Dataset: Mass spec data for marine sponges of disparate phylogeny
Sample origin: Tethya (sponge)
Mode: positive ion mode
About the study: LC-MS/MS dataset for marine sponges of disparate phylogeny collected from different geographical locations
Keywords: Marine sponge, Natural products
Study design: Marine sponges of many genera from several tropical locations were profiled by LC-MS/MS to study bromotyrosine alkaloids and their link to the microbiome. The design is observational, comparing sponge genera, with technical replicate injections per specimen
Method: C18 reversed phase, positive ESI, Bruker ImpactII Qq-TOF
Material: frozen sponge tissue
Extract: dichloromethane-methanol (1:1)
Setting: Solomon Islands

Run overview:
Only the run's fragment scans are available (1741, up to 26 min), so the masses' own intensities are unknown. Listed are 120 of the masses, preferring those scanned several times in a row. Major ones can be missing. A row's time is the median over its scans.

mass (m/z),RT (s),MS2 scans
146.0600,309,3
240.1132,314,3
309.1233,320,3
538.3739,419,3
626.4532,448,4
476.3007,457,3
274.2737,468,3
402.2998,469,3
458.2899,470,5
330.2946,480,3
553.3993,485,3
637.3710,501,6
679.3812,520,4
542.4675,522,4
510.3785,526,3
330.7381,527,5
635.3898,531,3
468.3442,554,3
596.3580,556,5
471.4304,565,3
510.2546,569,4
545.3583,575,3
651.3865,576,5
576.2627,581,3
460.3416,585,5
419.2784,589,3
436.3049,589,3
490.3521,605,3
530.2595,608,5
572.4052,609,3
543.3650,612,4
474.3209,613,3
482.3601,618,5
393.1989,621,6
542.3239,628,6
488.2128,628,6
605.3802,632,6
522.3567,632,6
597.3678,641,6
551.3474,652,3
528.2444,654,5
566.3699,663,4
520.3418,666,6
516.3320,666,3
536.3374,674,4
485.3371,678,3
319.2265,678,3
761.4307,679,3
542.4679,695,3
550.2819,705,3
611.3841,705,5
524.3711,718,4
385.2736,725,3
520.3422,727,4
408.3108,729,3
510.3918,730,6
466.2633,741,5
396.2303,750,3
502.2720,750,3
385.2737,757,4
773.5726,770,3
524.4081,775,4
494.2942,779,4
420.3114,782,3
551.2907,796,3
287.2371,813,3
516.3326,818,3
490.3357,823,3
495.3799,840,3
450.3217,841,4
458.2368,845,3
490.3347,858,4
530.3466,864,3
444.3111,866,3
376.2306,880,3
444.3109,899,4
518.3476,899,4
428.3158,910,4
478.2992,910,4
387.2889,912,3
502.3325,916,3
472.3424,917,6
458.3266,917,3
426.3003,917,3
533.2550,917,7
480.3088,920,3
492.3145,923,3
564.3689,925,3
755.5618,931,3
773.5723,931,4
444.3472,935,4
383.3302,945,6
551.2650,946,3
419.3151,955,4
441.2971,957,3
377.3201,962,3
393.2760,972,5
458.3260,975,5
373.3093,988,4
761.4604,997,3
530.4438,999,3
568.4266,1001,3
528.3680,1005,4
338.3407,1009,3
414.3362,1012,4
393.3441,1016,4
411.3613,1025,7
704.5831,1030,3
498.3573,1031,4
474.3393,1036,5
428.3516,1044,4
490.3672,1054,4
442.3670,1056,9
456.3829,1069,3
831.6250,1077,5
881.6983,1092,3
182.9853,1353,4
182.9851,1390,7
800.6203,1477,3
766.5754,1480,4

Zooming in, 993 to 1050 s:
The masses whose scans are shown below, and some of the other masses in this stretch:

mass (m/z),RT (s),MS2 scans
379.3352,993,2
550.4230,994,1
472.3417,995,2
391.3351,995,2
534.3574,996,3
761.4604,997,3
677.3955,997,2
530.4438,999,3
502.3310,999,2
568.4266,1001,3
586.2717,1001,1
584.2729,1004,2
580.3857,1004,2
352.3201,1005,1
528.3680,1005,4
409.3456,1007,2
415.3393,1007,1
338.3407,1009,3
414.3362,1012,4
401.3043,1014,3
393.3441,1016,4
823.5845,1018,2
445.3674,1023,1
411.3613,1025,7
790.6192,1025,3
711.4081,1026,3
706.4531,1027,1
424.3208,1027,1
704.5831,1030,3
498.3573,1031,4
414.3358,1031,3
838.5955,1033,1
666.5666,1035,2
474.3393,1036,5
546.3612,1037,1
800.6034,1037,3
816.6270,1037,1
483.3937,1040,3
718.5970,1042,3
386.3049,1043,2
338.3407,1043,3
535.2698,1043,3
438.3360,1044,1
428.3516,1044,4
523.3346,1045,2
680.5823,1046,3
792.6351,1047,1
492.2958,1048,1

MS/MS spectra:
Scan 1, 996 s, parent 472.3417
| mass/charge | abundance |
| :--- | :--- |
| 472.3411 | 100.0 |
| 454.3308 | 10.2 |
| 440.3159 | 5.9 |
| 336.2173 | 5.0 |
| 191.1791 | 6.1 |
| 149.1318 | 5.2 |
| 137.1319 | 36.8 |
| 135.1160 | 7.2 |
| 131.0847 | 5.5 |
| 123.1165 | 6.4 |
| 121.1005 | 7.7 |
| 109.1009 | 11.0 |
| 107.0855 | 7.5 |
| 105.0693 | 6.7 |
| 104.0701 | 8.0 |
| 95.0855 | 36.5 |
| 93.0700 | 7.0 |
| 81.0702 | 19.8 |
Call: The ion is C29H46NO4+. (p = 1.00).
Peak formulas, by exact mass:
81.0702 C6H9+
93.0700 C7H9+
95.0855 C7H11+
104.0701 C4H10NO2+
105.0693 C8H9+
107.0855 C8H11+
109.1009 C8H13+
131.0847 C10H11+
149.1318 C11H17+
191.1791 C14H23+
336.2173 C19H30NO4+
440.3159 C28H42NO3+ (loss of CH4O)
454.3308 C29H44NO3+ (loss of H2O)
472.3411 C29H46NO4+ precursor

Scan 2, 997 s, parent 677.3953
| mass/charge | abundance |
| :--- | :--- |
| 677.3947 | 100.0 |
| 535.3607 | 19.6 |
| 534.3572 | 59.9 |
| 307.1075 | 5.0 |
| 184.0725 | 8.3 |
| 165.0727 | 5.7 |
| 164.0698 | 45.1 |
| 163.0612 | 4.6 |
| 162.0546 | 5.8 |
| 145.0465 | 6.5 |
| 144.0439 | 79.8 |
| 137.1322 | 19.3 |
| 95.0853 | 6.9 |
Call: By mass alone: 95.0853 C7H11+.

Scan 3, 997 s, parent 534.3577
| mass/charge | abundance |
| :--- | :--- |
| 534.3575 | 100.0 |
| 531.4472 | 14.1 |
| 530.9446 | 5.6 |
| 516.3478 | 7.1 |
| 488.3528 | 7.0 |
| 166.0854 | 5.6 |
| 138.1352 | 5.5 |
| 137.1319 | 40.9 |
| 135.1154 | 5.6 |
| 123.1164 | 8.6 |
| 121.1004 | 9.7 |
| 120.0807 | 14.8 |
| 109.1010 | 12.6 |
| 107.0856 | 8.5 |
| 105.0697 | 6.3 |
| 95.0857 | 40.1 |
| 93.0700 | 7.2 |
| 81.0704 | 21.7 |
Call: Ion C34H48NO4+, likely [M+H]+ of C34H47NO4; structure open. (p = 0.84).
Peak formulas, by exact mass:
81.0704 C6H9+
93.0700 C7H9+
95.0857 C7H11+
105.0697 C8H9+
107.0856 C8H11+
109.1010 C8H13+
120.0807 C8H10N+
166.0854 C9H12NO2+
488.3528 C33H46NO2+ (loss of CH2O2)
516.3478 C34H46NO3+ (loss of H2O)
534.3575 C34H48NO4+ precursor

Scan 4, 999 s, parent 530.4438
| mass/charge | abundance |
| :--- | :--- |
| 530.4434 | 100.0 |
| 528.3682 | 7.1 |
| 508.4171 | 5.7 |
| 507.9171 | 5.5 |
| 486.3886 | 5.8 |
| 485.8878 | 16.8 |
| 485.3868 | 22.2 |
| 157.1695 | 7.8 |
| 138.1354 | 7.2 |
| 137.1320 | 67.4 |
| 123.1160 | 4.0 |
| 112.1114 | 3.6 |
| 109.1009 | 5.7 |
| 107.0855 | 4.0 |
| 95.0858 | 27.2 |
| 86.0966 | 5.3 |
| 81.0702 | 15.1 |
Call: Ion formula probably C30H60NO6+. (p = 0.51).
Peak formulas, by exact mass:
81.0702 C6H9+
86.0966 C5H12N+
95.0858 C7H11+
107.0855 C8H11+
109.1009 C8H13+
112.1114 C7H14N+
485.3868 C28H53O6+ (loss of C2H7N)
530.4434 C30H60NO6+ precursor

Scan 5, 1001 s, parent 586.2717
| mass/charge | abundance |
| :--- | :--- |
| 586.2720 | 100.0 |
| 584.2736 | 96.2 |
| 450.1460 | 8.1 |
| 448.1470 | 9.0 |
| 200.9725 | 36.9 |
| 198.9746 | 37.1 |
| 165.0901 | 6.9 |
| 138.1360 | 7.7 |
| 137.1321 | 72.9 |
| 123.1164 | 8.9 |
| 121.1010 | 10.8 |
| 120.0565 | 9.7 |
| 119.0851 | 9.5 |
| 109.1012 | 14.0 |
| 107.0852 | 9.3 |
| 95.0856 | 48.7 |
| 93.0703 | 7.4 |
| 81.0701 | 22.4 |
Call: By mass alone: 119.0851 C9H11+, 109.1012 C8H13+, 107.0852 C8H11+, 95.0856 C7H11+, 93.0703 C7H9+, 81.0701 C6H9+.

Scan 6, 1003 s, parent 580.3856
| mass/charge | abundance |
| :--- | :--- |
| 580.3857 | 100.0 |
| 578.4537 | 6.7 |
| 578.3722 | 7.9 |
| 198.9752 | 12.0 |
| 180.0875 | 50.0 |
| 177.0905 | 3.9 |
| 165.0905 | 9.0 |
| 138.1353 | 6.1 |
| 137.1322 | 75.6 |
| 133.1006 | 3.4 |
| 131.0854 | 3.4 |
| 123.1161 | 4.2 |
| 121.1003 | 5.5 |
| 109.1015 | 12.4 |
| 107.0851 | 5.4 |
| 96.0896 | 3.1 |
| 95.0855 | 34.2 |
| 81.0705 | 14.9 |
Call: Tentative formulas, best first: C32H54NO8+ 0.28. By mass alone: 109.1015 C8H13+, 107.0851 C8H11+, 95.0855 C7H11+, 81.0705 C6H9+.

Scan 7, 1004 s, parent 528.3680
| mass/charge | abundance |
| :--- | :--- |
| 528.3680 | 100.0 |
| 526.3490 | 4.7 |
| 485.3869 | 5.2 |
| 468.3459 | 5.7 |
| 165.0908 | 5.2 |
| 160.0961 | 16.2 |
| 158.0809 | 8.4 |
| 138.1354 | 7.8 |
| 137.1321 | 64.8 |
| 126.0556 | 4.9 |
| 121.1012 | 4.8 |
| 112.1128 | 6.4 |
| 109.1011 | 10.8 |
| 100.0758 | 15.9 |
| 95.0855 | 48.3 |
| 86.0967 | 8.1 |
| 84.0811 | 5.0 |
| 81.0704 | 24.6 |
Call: Ion formula probably C32H50NO5+. (p = 0.63).
Peak formulas, by exact mass:
81.0704 C6H9+
84.0811 C5H10N+
86.0967 C5H12N+
95.0855 C7H11+
100.0758 C5H10NO+
109.1011 C8H13+
112.1128 C7H14N+
126.0556 C6H8NO2+
158.0809 C7H12NO3+
160.0961 C7H14NO3+
165.0908 C10H13O2+
468.3459 C30H46NO3+ (loss of C2H4O2)
528.3680 C32H50NO5+ precursor

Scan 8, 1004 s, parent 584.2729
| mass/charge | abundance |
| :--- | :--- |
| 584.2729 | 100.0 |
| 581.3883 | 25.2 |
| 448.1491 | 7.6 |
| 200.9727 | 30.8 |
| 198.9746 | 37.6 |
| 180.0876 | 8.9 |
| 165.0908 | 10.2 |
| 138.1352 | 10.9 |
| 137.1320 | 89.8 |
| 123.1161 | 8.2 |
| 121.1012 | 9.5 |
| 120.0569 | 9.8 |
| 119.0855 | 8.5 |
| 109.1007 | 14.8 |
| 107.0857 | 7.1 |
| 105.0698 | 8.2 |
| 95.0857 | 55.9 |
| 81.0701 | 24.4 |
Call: By mass alone: 119.0855 C9H11+, 109.1007 C8H13+, 107.0857 C8H11+, 105.0698 C8H9+, 95.0857 C7H11+, 81.0701 C6H9+.

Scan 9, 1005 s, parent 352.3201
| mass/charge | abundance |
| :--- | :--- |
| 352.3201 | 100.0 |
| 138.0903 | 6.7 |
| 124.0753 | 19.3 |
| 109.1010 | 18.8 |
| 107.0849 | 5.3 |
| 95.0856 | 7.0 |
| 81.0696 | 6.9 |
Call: The ion is C22H42NO2+. (p = 1.00).
Peak formulas, by exact mass:
81.0696 C6H9+
95.0856 C7H11+
107.0849 C8H11+
109.1010 C8H13+
352.3201 C22H42NO2+ precursor

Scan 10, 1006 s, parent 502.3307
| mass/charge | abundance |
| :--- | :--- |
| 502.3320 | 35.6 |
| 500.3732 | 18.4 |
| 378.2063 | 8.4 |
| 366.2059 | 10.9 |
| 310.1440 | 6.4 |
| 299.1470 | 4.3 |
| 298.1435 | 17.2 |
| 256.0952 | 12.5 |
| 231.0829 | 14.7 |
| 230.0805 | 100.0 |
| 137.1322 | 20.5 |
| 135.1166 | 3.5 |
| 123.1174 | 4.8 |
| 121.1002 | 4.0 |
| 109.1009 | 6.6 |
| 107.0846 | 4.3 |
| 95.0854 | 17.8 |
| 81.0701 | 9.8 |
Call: Ion formula probably C31H45NNaO3+. Another ion of the same compound would help confirm this. (p = 0.59).
Peak formulas, by exact mass:
81.0701 C6H9+
95.0854 C7H11+
107.0846 C8H11+
109.1009 C8H13+
230.0805 C13H12NO3+
310.1440 C19H20NO3+
502.3320 C31H45NNaO3+ precursor

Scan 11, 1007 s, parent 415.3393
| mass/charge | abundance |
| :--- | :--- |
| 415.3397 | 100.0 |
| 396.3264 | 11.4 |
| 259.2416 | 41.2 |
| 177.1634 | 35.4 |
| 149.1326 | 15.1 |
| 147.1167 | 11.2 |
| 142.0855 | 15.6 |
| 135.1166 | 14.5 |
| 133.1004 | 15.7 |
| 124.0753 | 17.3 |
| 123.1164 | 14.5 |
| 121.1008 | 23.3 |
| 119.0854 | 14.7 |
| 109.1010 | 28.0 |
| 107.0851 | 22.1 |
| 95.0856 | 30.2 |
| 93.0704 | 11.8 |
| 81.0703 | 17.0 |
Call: Ion C27H44NO2+, likely [M+H]+ of C27H43NO2; structure open. The selected precursor is its M+1 isotope peak. (p = 0.77)

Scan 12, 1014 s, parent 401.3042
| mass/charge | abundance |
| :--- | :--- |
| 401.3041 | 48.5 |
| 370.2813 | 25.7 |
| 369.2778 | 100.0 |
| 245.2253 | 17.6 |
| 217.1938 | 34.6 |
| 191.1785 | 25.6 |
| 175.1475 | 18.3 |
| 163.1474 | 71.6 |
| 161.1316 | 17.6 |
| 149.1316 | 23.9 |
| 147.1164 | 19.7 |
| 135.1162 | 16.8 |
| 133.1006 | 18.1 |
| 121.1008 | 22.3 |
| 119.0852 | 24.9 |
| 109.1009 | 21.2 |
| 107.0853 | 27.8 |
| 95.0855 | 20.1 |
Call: The ion is C26H41O3+. (p = 0.99).
Peak formulas, by exact mass:
95.0855 C7H11+
107.0853 C8H11+
109.1009 C8H13+
119.0852 C9H11+
133.1006 C10H13+
147.1164 C11H15+
149.1316 C11H17+
161.1316 C12H17+
163.1474 C12H19+
175.1475 C13H19+
191.1785 C14H23+
217.1938 C16H25+
245.2253 C18H29+
369.2778 C25H37O2+ (loss of CH4O)
401.3041 C26H41O3+ precursor

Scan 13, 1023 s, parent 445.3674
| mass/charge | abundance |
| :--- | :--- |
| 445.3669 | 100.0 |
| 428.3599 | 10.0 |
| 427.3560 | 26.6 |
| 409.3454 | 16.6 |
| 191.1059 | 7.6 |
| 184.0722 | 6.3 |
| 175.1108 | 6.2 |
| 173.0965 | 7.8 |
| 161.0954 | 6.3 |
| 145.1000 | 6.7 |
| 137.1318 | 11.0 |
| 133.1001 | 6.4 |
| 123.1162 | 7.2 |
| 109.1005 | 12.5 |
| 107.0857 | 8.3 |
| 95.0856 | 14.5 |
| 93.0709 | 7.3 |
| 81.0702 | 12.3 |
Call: The ion is C29H49O3+. (p = 1.00). Class: Steroids and steroid derivatives.
Peak formulas, by exact mass:
81.0702 C6H9+
93.0709 C7H9+
95.0856 C7H11+
107.0857 C8H11+
109.1005 C8H13+
133.1001 C10H13+
145.1000 C11H13+
161.0954 C11H13O+
173.0965 C12H13O+
175.1108 C12H15O+
191.1059 C12H15O2+
409.3454 C29H45O+ (loss of 2 H2O)
427.3560 C29H47O2+ (loss of H2O)
445.3669 C29H49O3+ precursor

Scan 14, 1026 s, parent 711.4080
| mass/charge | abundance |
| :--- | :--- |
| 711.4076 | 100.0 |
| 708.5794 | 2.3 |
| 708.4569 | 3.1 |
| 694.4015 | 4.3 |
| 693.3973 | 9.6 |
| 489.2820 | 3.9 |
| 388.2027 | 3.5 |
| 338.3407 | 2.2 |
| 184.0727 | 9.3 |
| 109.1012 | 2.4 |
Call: Tentative formulas, best first: C43H53F2N4O3+ 0.84; C36H59N2O12+ 0.09. The first would be C43H52F2N4O3 as [M+H]+. Assuming C43H53F2N4O3+: assigned ions: 693.3973 C43H51F2N4O2+, 338.3407 C22H44NO+, 109.1012 C8H13+. Neutral losses: H2O to 693.3973.

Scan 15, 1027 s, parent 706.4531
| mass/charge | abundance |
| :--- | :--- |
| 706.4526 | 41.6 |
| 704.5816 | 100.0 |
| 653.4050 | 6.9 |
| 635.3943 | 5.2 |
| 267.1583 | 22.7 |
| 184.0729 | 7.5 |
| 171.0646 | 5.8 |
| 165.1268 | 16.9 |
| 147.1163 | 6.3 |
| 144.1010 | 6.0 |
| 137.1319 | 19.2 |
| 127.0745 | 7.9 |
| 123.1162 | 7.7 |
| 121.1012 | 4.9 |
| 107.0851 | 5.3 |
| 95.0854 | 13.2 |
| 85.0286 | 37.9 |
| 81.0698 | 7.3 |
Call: By mass alone: 147.1163 C11H15+, 107.0851 C8H11+, 95.0854 C7H11+, 85.0286 C4H5O2+, 81.0698 C6H9+.

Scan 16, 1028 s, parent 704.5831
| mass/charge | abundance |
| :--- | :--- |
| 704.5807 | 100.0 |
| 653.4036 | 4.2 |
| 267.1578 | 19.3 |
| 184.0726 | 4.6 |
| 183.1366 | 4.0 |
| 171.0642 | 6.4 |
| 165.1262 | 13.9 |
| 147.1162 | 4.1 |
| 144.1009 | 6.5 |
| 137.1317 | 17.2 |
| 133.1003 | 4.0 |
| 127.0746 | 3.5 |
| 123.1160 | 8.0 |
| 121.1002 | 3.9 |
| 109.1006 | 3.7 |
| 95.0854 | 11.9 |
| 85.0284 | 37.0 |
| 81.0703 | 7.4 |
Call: Tentative formulas, best first: C43H78NO6+ 0.63. Assuming C43H78NO6+: assigned ions: 267.1578 C15H23O4+, 183.1366 C11H19O2+, 171.0642 C8H11O4+, 165.1262 C11H17O+, 147.1162 C11H15+, 133.1003 C10H13+, 127.0746 C7H11O2+, 109.1006 C8H13+, 95.0854 C7H11+, 85.0284 C4H5O2+, 81.0703 C6H9+.

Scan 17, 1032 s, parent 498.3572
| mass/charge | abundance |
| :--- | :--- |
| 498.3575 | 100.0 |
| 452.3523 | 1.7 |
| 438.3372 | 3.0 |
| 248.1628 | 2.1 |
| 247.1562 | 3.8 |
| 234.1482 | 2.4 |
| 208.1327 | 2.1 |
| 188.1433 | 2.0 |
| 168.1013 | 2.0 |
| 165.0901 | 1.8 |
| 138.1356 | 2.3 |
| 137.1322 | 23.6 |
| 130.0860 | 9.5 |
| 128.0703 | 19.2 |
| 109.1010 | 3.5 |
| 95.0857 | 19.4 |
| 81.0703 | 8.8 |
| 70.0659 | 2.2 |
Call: Ion C31H48NO4+, likely [M+H]+ of C31H47NO4; structure open. (p = 0.74).
Peak formulas, by exact mass:
70.0659 C4H8N+
81.0703 C6H9+
95.0857 C7H11+
109.1010 C8H13+
128.0703 C6H10NO2+
130.0860 C6H12NO2+
165.0901 C10H13O2+
168.1013 C9H14NO2+
188.1433 C13H18N+
208.1327 C12H18NO2+
234.1482 C14H20NO2+
248.1628 C15H22NO2+
438.3372 C29H44NO2+ (loss of C2H4O2)
452.3523 C30H46NO2+ (loss of CH2O2)
498.3575 C31H48NO4+ precursor

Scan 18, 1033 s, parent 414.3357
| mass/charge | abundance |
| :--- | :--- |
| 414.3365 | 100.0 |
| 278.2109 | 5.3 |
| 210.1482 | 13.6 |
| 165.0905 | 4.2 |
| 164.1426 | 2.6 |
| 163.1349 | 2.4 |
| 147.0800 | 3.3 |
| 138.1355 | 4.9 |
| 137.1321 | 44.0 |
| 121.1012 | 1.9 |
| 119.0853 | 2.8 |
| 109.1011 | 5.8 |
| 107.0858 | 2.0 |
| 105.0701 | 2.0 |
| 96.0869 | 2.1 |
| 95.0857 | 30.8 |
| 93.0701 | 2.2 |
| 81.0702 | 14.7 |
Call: Ion C27H44NO2+, likely [M+H]+ of C27H43NO2; structure open. (p = 0.94). Class: Prenol lipids.
Peak formulas, by exact mass:
81.0702 C6H9+
93.0701 C7H9+
95.0857 C7H11+
105.0701 C8H9+
107.0858 C8H11+
109.1011 C8H13+
119.0853 C9H11+
147.0800 C10H11O+
164.1426 C11H18N+
165.0905 C10H13O2+
210.1482 C12H20NO2+
278.2109 C17H28NO2+
414.3365 C27H44NO2+ precursor

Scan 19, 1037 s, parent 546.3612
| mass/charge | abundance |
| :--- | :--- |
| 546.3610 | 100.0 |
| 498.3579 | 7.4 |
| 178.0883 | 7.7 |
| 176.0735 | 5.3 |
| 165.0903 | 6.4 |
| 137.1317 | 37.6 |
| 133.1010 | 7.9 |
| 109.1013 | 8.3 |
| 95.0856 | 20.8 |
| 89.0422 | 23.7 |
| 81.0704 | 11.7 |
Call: Tentative formulas, best first: C32H52NO4S+ 0.24. Neutral losses: CH4S to 498.3579. By mass alone: 133.1010 C10H13+, 109.1013 C8H13+, 95.0856 C7H11+, 81.0704 C6H9+.

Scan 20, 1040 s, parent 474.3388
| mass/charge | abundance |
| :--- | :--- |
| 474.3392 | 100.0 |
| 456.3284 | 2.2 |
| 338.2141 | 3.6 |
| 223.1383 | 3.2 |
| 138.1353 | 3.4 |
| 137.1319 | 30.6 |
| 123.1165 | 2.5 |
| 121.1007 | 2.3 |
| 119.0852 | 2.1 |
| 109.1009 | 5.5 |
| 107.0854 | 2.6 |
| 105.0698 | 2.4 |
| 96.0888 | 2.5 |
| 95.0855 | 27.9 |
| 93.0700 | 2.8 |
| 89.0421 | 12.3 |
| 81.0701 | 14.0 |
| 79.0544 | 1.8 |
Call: Tentative formulas, best first: C29H48NO2S+ 0.33. By mass alone: 119.0852 C9H11+, 109.1009 C8H13+, 107.0854 C8H11+, 105.0698 C8H9+, 95.0855 C7H11+, 93.0700 C7H9+, 81.0701 C6H9+, 79.0544 C6H7+.

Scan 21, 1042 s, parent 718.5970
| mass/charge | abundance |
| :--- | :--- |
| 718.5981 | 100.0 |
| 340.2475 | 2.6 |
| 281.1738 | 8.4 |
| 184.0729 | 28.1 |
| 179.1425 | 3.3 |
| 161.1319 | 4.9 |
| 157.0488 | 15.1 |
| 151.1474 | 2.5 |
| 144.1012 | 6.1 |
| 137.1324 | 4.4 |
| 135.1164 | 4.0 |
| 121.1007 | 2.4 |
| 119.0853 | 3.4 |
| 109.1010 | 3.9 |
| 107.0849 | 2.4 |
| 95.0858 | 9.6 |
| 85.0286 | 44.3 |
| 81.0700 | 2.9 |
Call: By mass alone: 119.0853 C9H11+, 109.1010 C8H13+, 95.0858 C7H11+, 85.0286 C4H5O2+, 81.0700 C6H9+.

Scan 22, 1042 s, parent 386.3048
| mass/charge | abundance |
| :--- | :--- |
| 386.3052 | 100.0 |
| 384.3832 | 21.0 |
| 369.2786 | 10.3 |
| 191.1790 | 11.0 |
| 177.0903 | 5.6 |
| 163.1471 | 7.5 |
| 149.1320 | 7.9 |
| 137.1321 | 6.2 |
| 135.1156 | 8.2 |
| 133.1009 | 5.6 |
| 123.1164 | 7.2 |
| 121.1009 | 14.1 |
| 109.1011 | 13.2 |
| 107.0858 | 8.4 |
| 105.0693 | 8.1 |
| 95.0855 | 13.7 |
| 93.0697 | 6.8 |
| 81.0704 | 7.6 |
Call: The ion is C25H40NO2+. (p = 0.99).
Peak formulas, by exact mass:
81.0704 C6H9+
93.0697 C7H9+
95.0855 C7H11+
105.0693 C8H9+
107.0858 C8H11+
109.1011 C8H13+
133.1009 C10H13+
149.1320 C11H17+
163.1471 C12H19+
177.0903 C11H13O2+
191.1790 C14H23+
369.2786 C25H37O2+ (loss of NH3)
386.3052 C25H40NO2+ precursor

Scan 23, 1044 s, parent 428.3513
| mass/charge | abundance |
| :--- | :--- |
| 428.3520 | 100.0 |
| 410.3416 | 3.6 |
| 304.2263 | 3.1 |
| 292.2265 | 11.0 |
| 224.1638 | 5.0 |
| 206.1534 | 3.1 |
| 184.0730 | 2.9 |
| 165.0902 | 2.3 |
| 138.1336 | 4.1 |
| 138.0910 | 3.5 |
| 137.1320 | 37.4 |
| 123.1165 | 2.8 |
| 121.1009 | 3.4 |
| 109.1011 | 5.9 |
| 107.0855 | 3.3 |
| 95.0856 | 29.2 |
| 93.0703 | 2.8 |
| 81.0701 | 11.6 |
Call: Ion C28H46NO2+, likely [M+H]+ of C28H45NO2; structure open. (p = 0.86).
Peak formulas, by exact mass:
81.0701 C6H9+
93.0703 C7H9+
95.0856 C7H11+
107.0855 C8H11+
109.1011 C8H13+
138.0910 C8H12NO+
165.0902 C10H13O2+
206.1534 C13H20NO+
224.1638 C13H22NO2+
292.2265 C18H30NO2+
304.2263 C19H30NO2+
410.3416 C28H44NO+ (loss of H2O)
428.3520 C28H46NO2+ precursor

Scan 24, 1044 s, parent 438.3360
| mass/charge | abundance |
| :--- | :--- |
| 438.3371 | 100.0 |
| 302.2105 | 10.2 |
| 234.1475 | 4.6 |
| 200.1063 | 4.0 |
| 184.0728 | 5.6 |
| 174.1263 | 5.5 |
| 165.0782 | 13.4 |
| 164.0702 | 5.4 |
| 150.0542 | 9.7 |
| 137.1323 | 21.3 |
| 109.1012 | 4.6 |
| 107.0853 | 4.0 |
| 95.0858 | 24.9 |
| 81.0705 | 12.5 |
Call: The ion is C29H44NO2+. (p = 0.94).
Peak formulas, by exact mass:
81.0705 C6H9+
95.0858 C7H11+
107.0853 C8H11+
109.1012 C8H13+
150.0542 C8H8NO2+
164.0702 C9H10NO2+
174.1263 C12H16N+
200.1063 C13H14NO+
234.1475 C14H20NO2+
302.2105 C19H28NO2+
438.3371 C29H44NO2+ precursor

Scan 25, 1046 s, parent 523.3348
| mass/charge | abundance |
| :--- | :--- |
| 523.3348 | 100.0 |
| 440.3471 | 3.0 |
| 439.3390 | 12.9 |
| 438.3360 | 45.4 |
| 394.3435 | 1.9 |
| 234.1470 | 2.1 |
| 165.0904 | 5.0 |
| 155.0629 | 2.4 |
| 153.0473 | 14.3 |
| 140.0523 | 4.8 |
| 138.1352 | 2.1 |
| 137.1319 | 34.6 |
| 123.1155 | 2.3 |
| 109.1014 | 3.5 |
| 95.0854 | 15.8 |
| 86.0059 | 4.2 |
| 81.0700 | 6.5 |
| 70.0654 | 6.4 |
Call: By mass alone: 109.1014 C8H13+, 95.0854 C7H11+, 81.0700 C6H9+, 70.0654 C4H8N+.

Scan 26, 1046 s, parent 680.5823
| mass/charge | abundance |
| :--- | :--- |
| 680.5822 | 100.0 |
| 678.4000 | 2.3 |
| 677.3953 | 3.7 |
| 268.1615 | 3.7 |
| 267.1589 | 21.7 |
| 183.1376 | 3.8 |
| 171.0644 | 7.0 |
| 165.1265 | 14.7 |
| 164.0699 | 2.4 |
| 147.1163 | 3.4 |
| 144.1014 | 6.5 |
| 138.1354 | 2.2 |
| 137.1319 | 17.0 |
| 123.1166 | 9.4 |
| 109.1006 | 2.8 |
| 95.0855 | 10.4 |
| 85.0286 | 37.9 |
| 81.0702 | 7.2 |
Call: Tentative formulas, best first: C41H78NO6+ 0.68. Assuming C41H78NO6+: fragment formulas: 267.1589 C15H23O4+, 183.1376 C11H19O2+, 171.0644 C8H11O4+, 165.1265 C11H17O+, 164.0699 C9H10NO2+, 147.1163 C11H15+, 109.1006 C8H13+, 95.0855 C7H11+, 85.0286 C4H5O2+, 81.0702 C6H9+.

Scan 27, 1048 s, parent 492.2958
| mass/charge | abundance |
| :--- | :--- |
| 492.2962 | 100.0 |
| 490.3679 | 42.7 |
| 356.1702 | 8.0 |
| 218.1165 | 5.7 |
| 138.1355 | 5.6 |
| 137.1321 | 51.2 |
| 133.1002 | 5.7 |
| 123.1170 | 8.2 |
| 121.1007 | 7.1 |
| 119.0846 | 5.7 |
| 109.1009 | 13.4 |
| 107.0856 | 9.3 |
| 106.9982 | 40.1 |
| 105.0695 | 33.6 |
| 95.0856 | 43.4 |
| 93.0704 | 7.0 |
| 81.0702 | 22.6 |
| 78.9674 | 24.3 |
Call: By mass alone: 109.1009 C8H13+, 107.0856 C8H11+, 105.0695 C8H9+, 95.0856 C7H11+, 93.0704 C7H9+, 81.0702 C6H9+.

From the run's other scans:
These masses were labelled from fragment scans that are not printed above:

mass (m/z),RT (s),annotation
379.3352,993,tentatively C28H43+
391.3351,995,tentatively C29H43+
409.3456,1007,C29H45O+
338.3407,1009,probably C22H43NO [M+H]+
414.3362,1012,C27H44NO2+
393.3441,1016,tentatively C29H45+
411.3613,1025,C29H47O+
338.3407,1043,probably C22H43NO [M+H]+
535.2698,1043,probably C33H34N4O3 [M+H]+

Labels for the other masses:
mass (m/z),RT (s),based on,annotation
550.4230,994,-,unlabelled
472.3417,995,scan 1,C29H46NO4+
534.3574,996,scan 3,probably C34H47NO4 [M+H]+
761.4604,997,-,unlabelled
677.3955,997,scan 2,unlabelled
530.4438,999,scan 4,tentatively C30H60NO6+
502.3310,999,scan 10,tentatively C31H45NNaO3+
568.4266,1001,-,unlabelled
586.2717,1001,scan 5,unlabelled
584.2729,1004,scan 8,unlabelled
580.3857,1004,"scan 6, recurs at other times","unlabelled (perhaps background, or a peak's tail)"
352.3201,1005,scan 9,C22H42NO2+
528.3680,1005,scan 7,tentatively C32H50NO5+
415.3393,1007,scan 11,perhaps an isotope peak of C27H44NO2+
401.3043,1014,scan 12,C26H41O3+
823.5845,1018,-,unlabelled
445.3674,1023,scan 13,C29H49O3+
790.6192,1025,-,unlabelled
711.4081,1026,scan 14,unlabelled
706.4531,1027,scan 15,unlabelled
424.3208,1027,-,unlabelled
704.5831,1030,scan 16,unlabelled
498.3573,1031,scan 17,probably C31H47NO4 [M+H]+
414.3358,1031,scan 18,probably C27H43NO2 [M+H]+
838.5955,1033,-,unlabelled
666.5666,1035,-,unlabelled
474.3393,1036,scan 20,unlabelled
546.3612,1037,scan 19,unlabelled
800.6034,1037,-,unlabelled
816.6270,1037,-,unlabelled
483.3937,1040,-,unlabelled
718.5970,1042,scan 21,unlabelled
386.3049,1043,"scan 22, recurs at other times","C25H40NO2+ (perhaps background, or a peak's tail)"
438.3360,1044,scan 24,C29H44NO2+
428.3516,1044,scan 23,probably C28H45NO2 [M+H]+
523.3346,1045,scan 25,unlabelled
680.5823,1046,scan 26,unlabelled
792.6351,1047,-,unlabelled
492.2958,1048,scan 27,unlabelled